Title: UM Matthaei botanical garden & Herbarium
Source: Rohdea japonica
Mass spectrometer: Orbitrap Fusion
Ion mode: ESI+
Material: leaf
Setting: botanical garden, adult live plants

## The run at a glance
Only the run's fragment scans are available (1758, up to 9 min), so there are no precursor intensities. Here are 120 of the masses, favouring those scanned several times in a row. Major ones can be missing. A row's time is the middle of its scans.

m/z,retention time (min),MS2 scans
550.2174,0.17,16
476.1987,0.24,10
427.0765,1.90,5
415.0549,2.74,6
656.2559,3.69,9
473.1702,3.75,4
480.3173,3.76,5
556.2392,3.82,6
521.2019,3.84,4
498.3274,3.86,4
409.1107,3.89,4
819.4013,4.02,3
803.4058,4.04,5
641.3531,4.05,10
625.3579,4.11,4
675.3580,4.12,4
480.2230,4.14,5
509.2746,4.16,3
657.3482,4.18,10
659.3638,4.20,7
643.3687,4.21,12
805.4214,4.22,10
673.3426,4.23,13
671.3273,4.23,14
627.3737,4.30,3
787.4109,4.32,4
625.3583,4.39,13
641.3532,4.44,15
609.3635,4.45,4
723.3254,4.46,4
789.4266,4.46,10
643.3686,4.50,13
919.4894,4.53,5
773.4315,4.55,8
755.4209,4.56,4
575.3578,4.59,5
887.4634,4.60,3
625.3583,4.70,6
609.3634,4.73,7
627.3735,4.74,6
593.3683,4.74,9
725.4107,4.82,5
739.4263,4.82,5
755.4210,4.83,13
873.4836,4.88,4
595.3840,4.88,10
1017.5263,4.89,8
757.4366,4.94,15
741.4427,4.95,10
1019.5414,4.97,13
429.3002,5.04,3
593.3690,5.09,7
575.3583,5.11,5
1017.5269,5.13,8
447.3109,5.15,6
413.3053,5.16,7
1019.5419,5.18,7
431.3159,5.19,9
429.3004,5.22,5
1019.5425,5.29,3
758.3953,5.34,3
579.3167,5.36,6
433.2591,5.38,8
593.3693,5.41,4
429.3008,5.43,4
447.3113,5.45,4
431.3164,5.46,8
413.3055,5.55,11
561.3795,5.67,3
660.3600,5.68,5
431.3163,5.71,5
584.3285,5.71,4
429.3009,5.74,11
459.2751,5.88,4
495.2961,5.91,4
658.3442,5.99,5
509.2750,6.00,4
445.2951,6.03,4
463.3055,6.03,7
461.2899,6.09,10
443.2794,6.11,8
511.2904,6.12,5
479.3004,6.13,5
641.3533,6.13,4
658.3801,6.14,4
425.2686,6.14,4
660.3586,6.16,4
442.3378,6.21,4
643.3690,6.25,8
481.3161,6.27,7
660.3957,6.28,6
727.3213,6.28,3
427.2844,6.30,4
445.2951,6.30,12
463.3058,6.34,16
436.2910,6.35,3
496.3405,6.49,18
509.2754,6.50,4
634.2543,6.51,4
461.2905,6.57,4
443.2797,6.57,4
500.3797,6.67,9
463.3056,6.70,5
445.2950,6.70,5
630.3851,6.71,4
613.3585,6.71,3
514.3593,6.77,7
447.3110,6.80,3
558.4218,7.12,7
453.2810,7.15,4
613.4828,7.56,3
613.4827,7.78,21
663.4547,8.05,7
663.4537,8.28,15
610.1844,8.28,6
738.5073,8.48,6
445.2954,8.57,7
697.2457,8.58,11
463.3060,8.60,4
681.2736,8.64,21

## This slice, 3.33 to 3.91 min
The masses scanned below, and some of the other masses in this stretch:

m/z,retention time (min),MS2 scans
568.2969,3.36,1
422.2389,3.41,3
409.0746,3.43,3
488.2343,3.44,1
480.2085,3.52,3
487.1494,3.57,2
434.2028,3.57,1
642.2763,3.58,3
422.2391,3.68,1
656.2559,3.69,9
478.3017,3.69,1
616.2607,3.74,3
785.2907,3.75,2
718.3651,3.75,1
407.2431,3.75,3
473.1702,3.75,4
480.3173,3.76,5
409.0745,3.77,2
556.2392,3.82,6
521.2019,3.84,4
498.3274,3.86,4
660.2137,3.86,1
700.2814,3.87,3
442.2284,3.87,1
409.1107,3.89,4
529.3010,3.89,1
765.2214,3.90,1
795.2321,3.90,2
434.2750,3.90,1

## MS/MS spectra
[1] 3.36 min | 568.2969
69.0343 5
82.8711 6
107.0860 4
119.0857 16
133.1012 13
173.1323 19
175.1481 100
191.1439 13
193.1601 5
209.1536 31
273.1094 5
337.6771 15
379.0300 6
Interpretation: Likely formula C25H42O13 ([M+NH4]+, ion C25H46NO13+).
Peak assignments:
  209.1536 = C13H21O2+
  191.1439 = C13H19O+
  175.1481 = C13H19+
  173.1323 = C13H17+
  133.1012 = C10H13+
  119.0857 = C9H11+
  107.0860 = C8H11+
  69.0343 = C4H5O+

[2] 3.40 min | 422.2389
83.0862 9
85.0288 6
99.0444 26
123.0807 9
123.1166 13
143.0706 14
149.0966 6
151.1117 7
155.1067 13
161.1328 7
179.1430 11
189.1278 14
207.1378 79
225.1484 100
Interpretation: Likely formula C19H32O9 ([M+NH4]+, ion C19H36NO9+).
Peak assignments:
  225.1484 = C13H21O3+
  207.1378 = C13H19O2+
  189.1278 = C13H17O+
  179.1430 = C12H19O+
  161.1328 = C12H17+
  155.1067 = C9H15O2+
  151.1117 = C10H15O+
  149.0966 = C10H13O+
  143.0706 = C7H11O3+
  123.1166 = C9H15+
  123.0807 = C8H11O+
  99.0444 = C5H7O2+
  85.0288 = C4H5O2+
  83.0862 = C6H11+

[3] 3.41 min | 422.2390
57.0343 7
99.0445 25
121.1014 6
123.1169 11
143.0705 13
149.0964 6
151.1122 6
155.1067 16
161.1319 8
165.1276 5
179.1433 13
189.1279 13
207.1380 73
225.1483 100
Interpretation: Likely formula C19H32O9 ([M+NH4]+, ion C19H36NO9+).
Peak assignments:
  225.1483 = C13H21O3+
  207.1380 = C13H19O2+
  189.1279 = C13H17O+
  179.1433 = C12H19O+
  165.1276 = C11H17O+
  161.1319 = C12H17+
  155.1067 = C9H15O2+
  151.1122 = C10H15O+
  149.0964 = C10H13O+
  143.0705 = C7H11O3+
  123.1169 = C9H15+
  121.1014 = C9H13+
  99.0445 = C5H7O2+
  57.0343 = C3H5O+

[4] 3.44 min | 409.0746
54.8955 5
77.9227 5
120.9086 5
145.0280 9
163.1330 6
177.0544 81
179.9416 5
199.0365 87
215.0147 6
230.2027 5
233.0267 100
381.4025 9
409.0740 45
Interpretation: [M+Na]+ of C16H18O11, probably O-Feruloylgalactaric acid, COc1cc(C=CC(=O)OC(C(=O)O)C(O)C(O)C(O)C(=O)O)ccc1O. Class: Organooxygen compounds.
Ranked candidates for C16H18O11 [M+Na]+:
  82% O-Feruloylgalactaric acid, COc1cc(C=CC(=O)OC(C(=O)O)C(O)C(O)C(O)C(=O)O)ccc1O
  18% other
Peak assignments:
  409.0740 = precursor
  233.0267 = C6H10NaO8+
  199.0365 = C10H8NaO3+
  177.0544 = C10H9O3+ feruloyl acylium
  145.0280 = C9H5O2+

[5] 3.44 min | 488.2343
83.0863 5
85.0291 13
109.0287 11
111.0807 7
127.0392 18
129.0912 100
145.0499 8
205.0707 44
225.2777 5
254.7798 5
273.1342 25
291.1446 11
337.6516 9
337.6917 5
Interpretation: Likely formula C19H34O13 ([M+NH4]+, ion C19H38NO13+).
Peak assignments:
  291.1446 = C13H23O7+
  205.0707 = C8H13O6+
  145.0499 = C6H9O4+
  129.0912 = C7H13O2+
  127.0392 = C6H7O3+
  111.0807 = C7H11O+
  109.0287 = C6H5O2+
  85.0291 = C4H5O2+
  83.0863 = C6H11+

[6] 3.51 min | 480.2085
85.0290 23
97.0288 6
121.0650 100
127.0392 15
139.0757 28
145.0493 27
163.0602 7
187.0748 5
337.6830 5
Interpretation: Likely formula C20H30O12 ([M+NH4]+, ion C20H34NO12+).
Peak assignments:
  187.0748 = C12H11O2+
  163.0602 = C6H11O5+
  145.0493 = C6H9O4+
  139.0757 = C8H11O2+
  127.0392 = C6H7O3+
  121.0650 = C8H9O+
  97.0288 = C5H5O2+
  85.0290 = C4H5O2+

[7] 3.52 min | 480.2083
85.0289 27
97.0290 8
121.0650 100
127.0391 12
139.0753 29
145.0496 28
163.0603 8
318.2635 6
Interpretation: Likely formula C20H30O12 ([M+NH4]+, ion C20H34NO12+).
Peak assignments:
  163.0603 = C6H11O5+
  145.0496 = C6H9O4+
  139.0753 = C8H11O2+
  127.0391 = C6H7O3+
  121.0650 = C8H9O+
  97.0290 = C5H5O2+
  85.0289 = C4H5O2+

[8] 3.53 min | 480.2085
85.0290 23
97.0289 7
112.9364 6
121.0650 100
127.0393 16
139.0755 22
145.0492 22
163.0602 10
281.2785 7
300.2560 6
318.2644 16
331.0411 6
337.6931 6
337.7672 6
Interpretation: Likely formula C20H30O12 ([M+NH4]+, ion C20H34NO12+).
Peak assignments:
  163.0602 = C6H11O5+
  145.0492 = C6H9O4+
  139.0755 = C8H11O2+
  127.0393 = C6H7O3+
  121.0650 = C8H9O+
  97.0289 = C5H5O2+
  85.0290 = C4H5O2+

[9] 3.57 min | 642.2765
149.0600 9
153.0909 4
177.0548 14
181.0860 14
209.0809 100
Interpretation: Likely formula C30H40O14 ([M+NH4]+, ion C30H44NO14+).
Peak assignments:
  209.0809 = C11H13O4+
  181.0860 = C10H13O3+
  177.0548 = C10H9O3+
  153.0909 = C9H13O2+
  149.0600 = C9H9O2+

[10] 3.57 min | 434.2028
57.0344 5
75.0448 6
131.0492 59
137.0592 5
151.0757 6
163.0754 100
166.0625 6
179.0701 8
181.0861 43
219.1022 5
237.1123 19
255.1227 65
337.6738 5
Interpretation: [M+NH4]+ of C19H28O10; a weak lead is COc1cc(C=CCO)ccc1OC(CO)COC1OC(CO)C(O)C(O)C1O or something close to it.
Ranked candidates for C19H28O10 [M+NH4]+:
  28% COc1cc(C=CCO)ccc1OC(CO)COC1OC(CO)C(O)C(O)C1O
  13% COc1cc(C=CCOC(CO)COC2OC(CO)C(O)C(O)C2O)ccc1O
  59% other
Peak assignments:
  255.1227 = C13H19O5+
  237.1123 = C13H17O4+
  219.1022 = C13H15O3+
  181.0861 = C10H13O3+
  179.0701 = C10H11O3+
  163.0754 = C10H11O2+
  151.0757 = C9H11O2+
  137.0592 = C8H9O2+
  131.0492 = C9H7O+
  75.0448 = C3H7O2+
  57.0344 = C3H5O+

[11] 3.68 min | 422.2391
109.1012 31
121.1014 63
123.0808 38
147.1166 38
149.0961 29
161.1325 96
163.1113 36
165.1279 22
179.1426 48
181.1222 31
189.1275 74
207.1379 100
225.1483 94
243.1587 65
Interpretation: Likely formula C19H32O9 ([M+NH4]+, ion C19H36NO9+).
Peak assignments:
  243.1587 = C13H23O4+
  225.1483 = C13H21O3+
  207.1379 = C13H19O2+
  189.1275 = C13H17O+
  181.1222 = C11H17O2+
  179.1426 = C12H19O+
  165.1279 = C11H17O+
  163.1113 = C11H15O+
  161.1325 = C12H17+
  149.0961 = C10H13O+
  147.1166 = C11H15+
  123.0808 = C8H11O+
  121.1014 = C9H13+
  109.1012 = C8H13+

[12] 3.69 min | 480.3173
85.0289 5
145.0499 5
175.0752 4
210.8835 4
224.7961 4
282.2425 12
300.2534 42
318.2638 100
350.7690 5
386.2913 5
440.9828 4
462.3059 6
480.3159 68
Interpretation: Likely formula C23H45NO9 ([M+H]+, ion C23H46NO9+).
Peak assignments:
  480.3159 = precursor
  462.3059 = C23H44NO8+ loss of H2O
  386.2913 = C21H40NO5+ loss of C2H6O4
  318.2638 = C17H36NO4+
  300.2534 = C17H34NO3+
  282.2425 = C17H32NO2+
  175.0752 = C11H11O2+
  145.0499 = C6H9O4+
  85.0289 = C4H5O2+

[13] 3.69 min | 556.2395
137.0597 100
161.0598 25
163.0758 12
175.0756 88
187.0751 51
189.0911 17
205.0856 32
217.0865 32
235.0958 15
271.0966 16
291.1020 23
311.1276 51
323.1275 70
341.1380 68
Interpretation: COc1cc(C(O)C2COC(c3ccc(OC4OC(CO)C(O)C(O)C4O)c(OC)c3)C2CO)ccc1O or a close isomer (C26H34O12, [M+NH4]+).
Ranked candidates for C26H34O12 [M+NH4]+:
  8% olivil 4-O-glucopyranoside, COc1cc(CC2(O)COC(c3ccc(OC4OC(CO)C(O)C(O)C4O)c(OC)c3)C2CO)ccc1O
  8% COc1cc(C(O)C2COC(c3ccc(OC4OC(CO)C(O)C(O)C4O)c(OC)c3)C2CO)ccc1O
  6% Olivil 4'-O-glucoside, COc1cc(C2OCC(O)(Cc3ccc(OC4OC(CO)C(O)C(O)C4O)c(OC)c3)C2CO)ccc1O
  5% COc1cc2c(cc1O)CC(O)(CO)C(CO)C2c1ccc(OC2OC(CO)C(O)C(O)C2O)c(OC)c1
  4% Tanegoside (Not validated), COc1cc(C2OCC(C(OC3OC(CO)C(O)C(O)C3O)c3ccc(O)c(OC)c3)C2CO)ccc1O
  69% other
Peak assignments:
  291.1020 = C19H15O3+
  271.0966 = C16H15O4+
  235.0958 = C13H15O4+
  217.0865 = C13H13O3+
  205.0856 = C12H13O3+
  189.0911 = C12H13O2+
  187.0751 = C12H11O2+
  175.0756 = C11H11O2+
  163.0758 = C10H11O2+
  161.0598 = C10H9O2+
  137.0597 = C8H9O2+

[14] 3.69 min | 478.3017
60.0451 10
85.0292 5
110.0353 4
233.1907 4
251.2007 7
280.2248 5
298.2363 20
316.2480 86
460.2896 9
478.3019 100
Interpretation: Ion formula probably C23H44NO9+.
Peak assignments:
  478.3019 = precursor
  460.2896 = C23H42NO8+ loss of H2O
  316.2480 = C17H34NO4+
  251.2007 = C16H27O2+
  233.1907 = C16H25O+
  85.0292 = C4H5O2+
  60.0451 = C2H6NO+

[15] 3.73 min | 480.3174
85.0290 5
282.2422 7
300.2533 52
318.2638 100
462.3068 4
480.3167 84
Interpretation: Likely formula C23H45NO9 ([M+H]+, ion C23H46NO9+). Class: Fatty Acyls.
Peak assignments:
  480.3167 = precursor
  462.3068 = C23H44NO8+ loss of H2O
  318.2638 = C17H36NO4+
  300.2533 = C17H34NO3+
  282.2422 = C17H32NO2+
  85.0290 = C4H5O2+

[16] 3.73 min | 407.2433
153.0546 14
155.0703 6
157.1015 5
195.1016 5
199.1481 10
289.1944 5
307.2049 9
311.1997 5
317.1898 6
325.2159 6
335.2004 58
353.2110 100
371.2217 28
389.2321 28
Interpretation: Composition C23H35O6+; not identified further.
Peak assignments:
  389.2321 = C23H33O5+ loss of H2O
  371.2217 = C23H31O4+ loss of 2 H2O
  353.2110 = C23H29O3+ loss of 3 H2O
  335.2004 = C23H27O2+
  325.2159 = C22H29O2+
  317.1898 = C23H25O+
  307.2049 = C22H27O+
  289.1944 = C22H25+
  199.1481 = C15H19+
  195.1016 = C11H15O3+
  157.1015 = C12H13+
  155.0703 = C8H11O3+
  153.0546 = C8H9O3+

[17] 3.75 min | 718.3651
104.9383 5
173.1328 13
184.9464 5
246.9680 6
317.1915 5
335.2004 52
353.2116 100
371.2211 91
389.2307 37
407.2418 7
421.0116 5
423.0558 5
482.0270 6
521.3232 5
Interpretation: Likely formula C34H52O15 ([M+NH4]+, ion C34H56NO15+).
Ranked candidates for C34H52O15 [M+NH4]+:
  12% CC12CCC(OC3OC(CO)C(OC4OCC(O)C(O)C4O)C(O)C3O)CC1(O)CCC1C2C(O)CC2(C)C(C3=CC(=O)OC3)CCC12O
  88% other
Peak assignments:
  371.2211 = C23H31O4+
  353.2116 = C23H29O3+
  335.2004 = C23H27O2+
  173.1328 = C13H17+

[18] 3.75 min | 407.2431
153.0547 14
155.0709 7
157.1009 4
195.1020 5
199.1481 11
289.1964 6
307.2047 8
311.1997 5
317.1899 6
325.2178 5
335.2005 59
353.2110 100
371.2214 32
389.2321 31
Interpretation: Likely formula C23H34O6 ([M+H]+, ion C23H35O6+).
Peak assignments:
  389.2321 = C23H33O5+ loss of H2O
  371.2214 = C23H31O4+ loss of 2 H2O
  353.2110 = C23H29O3+ loss of 3 H2O
  335.2005 = C23H27O2+
  317.1899 = C23H25O+
  199.1481 = C15H19+
  195.1020 = C11H15O3+
  157.1009 = C12H13+
  155.0709 = C8H11O3+
  153.0547 = C8H9O3+

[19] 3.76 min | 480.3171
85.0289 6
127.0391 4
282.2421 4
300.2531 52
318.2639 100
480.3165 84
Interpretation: Composition C23H46NO9+; not identified further.
Peak assignments:
  480.3165 = precursor
  318.2639 = C17H36NO4+
  300.2531 = C17H34NO3+
  282.2421 = C17H32NO2+
  127.0391 = C6H7O3+
  85.0289 = C4H5O2+

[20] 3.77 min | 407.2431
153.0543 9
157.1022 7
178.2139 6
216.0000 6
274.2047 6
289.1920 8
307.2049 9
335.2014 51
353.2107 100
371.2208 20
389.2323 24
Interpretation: Likely formula C23H34O6 ([M+H]+, ion C23H35O6+).
Peak assignments:
  389.2323 = C23H33O5+ loss of H2O
  371.2208 = C23H31O4+ loss of 2 H2O
  353.2107 = C23H29O3+ loss of 3 H2O
  335.2014 = C23H27O2+
  307.2049 = C22H27O+
  157.1022 = C12H13+
  153.0543 = C8H9O3+

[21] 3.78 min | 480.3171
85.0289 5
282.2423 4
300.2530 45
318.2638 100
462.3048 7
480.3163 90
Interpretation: Likely formula C23H45NO9 ([M+H]+, ion C23H46NO9+). Class: Fatty Acyls.
Peak assignments:
  480.3163 = precursor
  318.2638 = C17H36NO4+
  300.2530 = C17H34NO3+
  282.2423 = C17H32NO2+
  85.0289 = C4H5O2+

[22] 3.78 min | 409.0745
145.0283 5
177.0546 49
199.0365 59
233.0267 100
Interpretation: [M+Na]+ of C16H18O11, probably O-Feruloylgalactaric acid, COc1cc(C=CC(=O)OC(C(=O)O)C(O)C(O)C(O)C(=O)O)ccc1O.
Ranked candidates for C16H18O11 [M+Na]+:
  82% O-Feruloylgalactaric acid, COc1cc(C=CC(=O)OC(C(=O)O)C(O)C(O)C(O)C(=O)O)ccc1O
  18% other
Peak assignments:
  233.0267 = C6H10NaO8+
  199.0365 = C10H8NaO3+
  177.0546 = C10H9O3+ feruloyl acylium
  145.0283 = C9H5O2+

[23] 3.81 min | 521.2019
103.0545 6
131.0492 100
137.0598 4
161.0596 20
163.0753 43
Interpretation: Appears at about the same time as scan 13, and together they fit one molecule, C26H34O12, as [M+NH4]+ there and [M+H-H2O]+ here. That would make the ion C26H33O11+.
Peak assignments:
  163.0753 = C10H11O2+
  161.0596 = C10H9O2+
  137.0598 = C8H9O2+
  131.0492 = C9H7O+
  103.0545 = C8H7+

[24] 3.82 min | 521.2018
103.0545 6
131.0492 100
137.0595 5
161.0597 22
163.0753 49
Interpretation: Elutes with scan 13, and the two masses fit one molecule, C26H34O12, as [M+NH4]+ there and [M+H-H2O]+ here. That would make the ion C26H33O11+.
Peak assignments:
  163.0753 = C10H11O2+
  161.0597 = C10H9O2+
  137.0595 = C8H9O2+
  131.0492 = C9H7O+
  103.0545 = C8H7+

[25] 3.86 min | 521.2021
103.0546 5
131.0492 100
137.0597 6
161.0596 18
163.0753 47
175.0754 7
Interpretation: Elutes with scan 13, and together they fit one molecule, C26H34O12, as [M+NH4]+ there and [M+H-H2O]+ here. So this ion is probably C26H33O11+.
Peak assignments:
  175.0754 = C11H11O2+
  163.0753 = C10H11O2+
  161.0596 = C10H9O2+
  137.0597 = C8H9O2+
  131.0492 = C9H7O+
  103.0546 = C8H7+

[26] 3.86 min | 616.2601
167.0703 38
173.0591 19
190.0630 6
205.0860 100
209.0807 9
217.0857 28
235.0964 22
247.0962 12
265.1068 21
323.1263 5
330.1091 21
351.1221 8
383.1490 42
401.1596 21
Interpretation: Likely formula C28H38O14 ([M+NH4]+, ion C28H42NO14+).
Peak assignments:
  330.1091 = C18H18O6+•
  265.1068 = C14H17O5+
  247.0962 = C14H15O4+
  235.0964 = C13H15O4+
  217.0857 = C13H13O3+
  209.0807 = C11H13O4+
  205.0860 = C12H13O3+
  173.0591 = C11H9O2+
  167.0703 = C9H11O3+

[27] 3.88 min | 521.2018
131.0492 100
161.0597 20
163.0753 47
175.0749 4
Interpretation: Elutes with scan 13, and together they fit one molecule, C26H34O12, as [M+NH4]+ there and [M+H-H2O]+ here. So this ion is probably C26H33O11+.
Peak assignments:
  175.0749 = C11H11O2+
  163.0753 = C10H11O2+
  161.0597 = C10H9O2+
  131.0492 = C9H7O+

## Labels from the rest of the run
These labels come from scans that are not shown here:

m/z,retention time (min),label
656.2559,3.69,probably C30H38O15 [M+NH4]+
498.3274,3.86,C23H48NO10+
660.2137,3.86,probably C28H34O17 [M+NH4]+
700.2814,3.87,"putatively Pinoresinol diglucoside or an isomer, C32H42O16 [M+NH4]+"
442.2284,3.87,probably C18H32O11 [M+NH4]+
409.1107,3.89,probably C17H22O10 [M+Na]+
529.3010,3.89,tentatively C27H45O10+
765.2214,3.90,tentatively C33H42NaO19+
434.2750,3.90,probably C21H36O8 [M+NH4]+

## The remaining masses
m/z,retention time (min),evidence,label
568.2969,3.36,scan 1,probably C25H42O13 [M+NH4]+
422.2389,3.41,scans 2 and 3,probably C19H32O9 [M+NH4]+
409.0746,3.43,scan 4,"likely O-Feruloylgalactaric acid, C16H18O11 [M+Na]+"
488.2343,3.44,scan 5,probably C19H34O13 [M+NH4]+
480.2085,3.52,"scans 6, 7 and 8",probably C20H30O12 [M+NH4]+
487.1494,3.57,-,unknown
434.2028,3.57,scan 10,"tentatively COc1cc(C=CCO)ccc1OC(CO)COC1OC(CO)C(O)C(O)C1O or an isomer, C19H28O10 [M+NH4]+"
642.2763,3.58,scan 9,probably C30H40O14 [M+NH4]+
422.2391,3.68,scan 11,probably C19H32O9 [M+NH4]+
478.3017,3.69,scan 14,tentatively C23H44NO9+
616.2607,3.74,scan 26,probably C28H38O14 [M+NH4]+
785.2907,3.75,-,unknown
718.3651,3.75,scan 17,probably C34H52O15 [M+NH4]+
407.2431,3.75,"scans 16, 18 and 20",probably C23H34O6 [M+H]+
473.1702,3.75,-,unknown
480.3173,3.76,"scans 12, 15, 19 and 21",probably C23H45NO9 [M+H]+
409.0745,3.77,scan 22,"likely O-Feruloylgalactaric acid, C16H18O11 [M+Na]+"
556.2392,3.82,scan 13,"COc1cc(C(O)C2COC(c3ccc(OC4OC(CO)C(O)C(O)C4O)c(OC)c3)C2CO)ccc1O or an isomer, C26H34O12 [M+NH4]+"
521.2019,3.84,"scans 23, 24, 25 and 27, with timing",probably [M+H-H2O]+ of the molecule that gives 556.2392 (C26H34O12)
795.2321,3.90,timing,probably [2M+Na]+ of the molecule that gives 409.1107 (C17H22O10)

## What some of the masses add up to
- At 3.82 min, 2 masses probably come from one molecule, COc1cc(C(O)C2COC(c3ccc(OC4OC(CO)C(O)C(O)C4O)c(OC)c3)C2CO)ccc1O or an isomer (C26H34O12): 556.2392 [M+NH4]+ and 521.2019 [M+H-H2O]+.
- At 3.89 min, 2 masses probably come from one molecule, C17H22O10: 409.1107 [M+Na]+ and 795.2321 [2M+Na]+.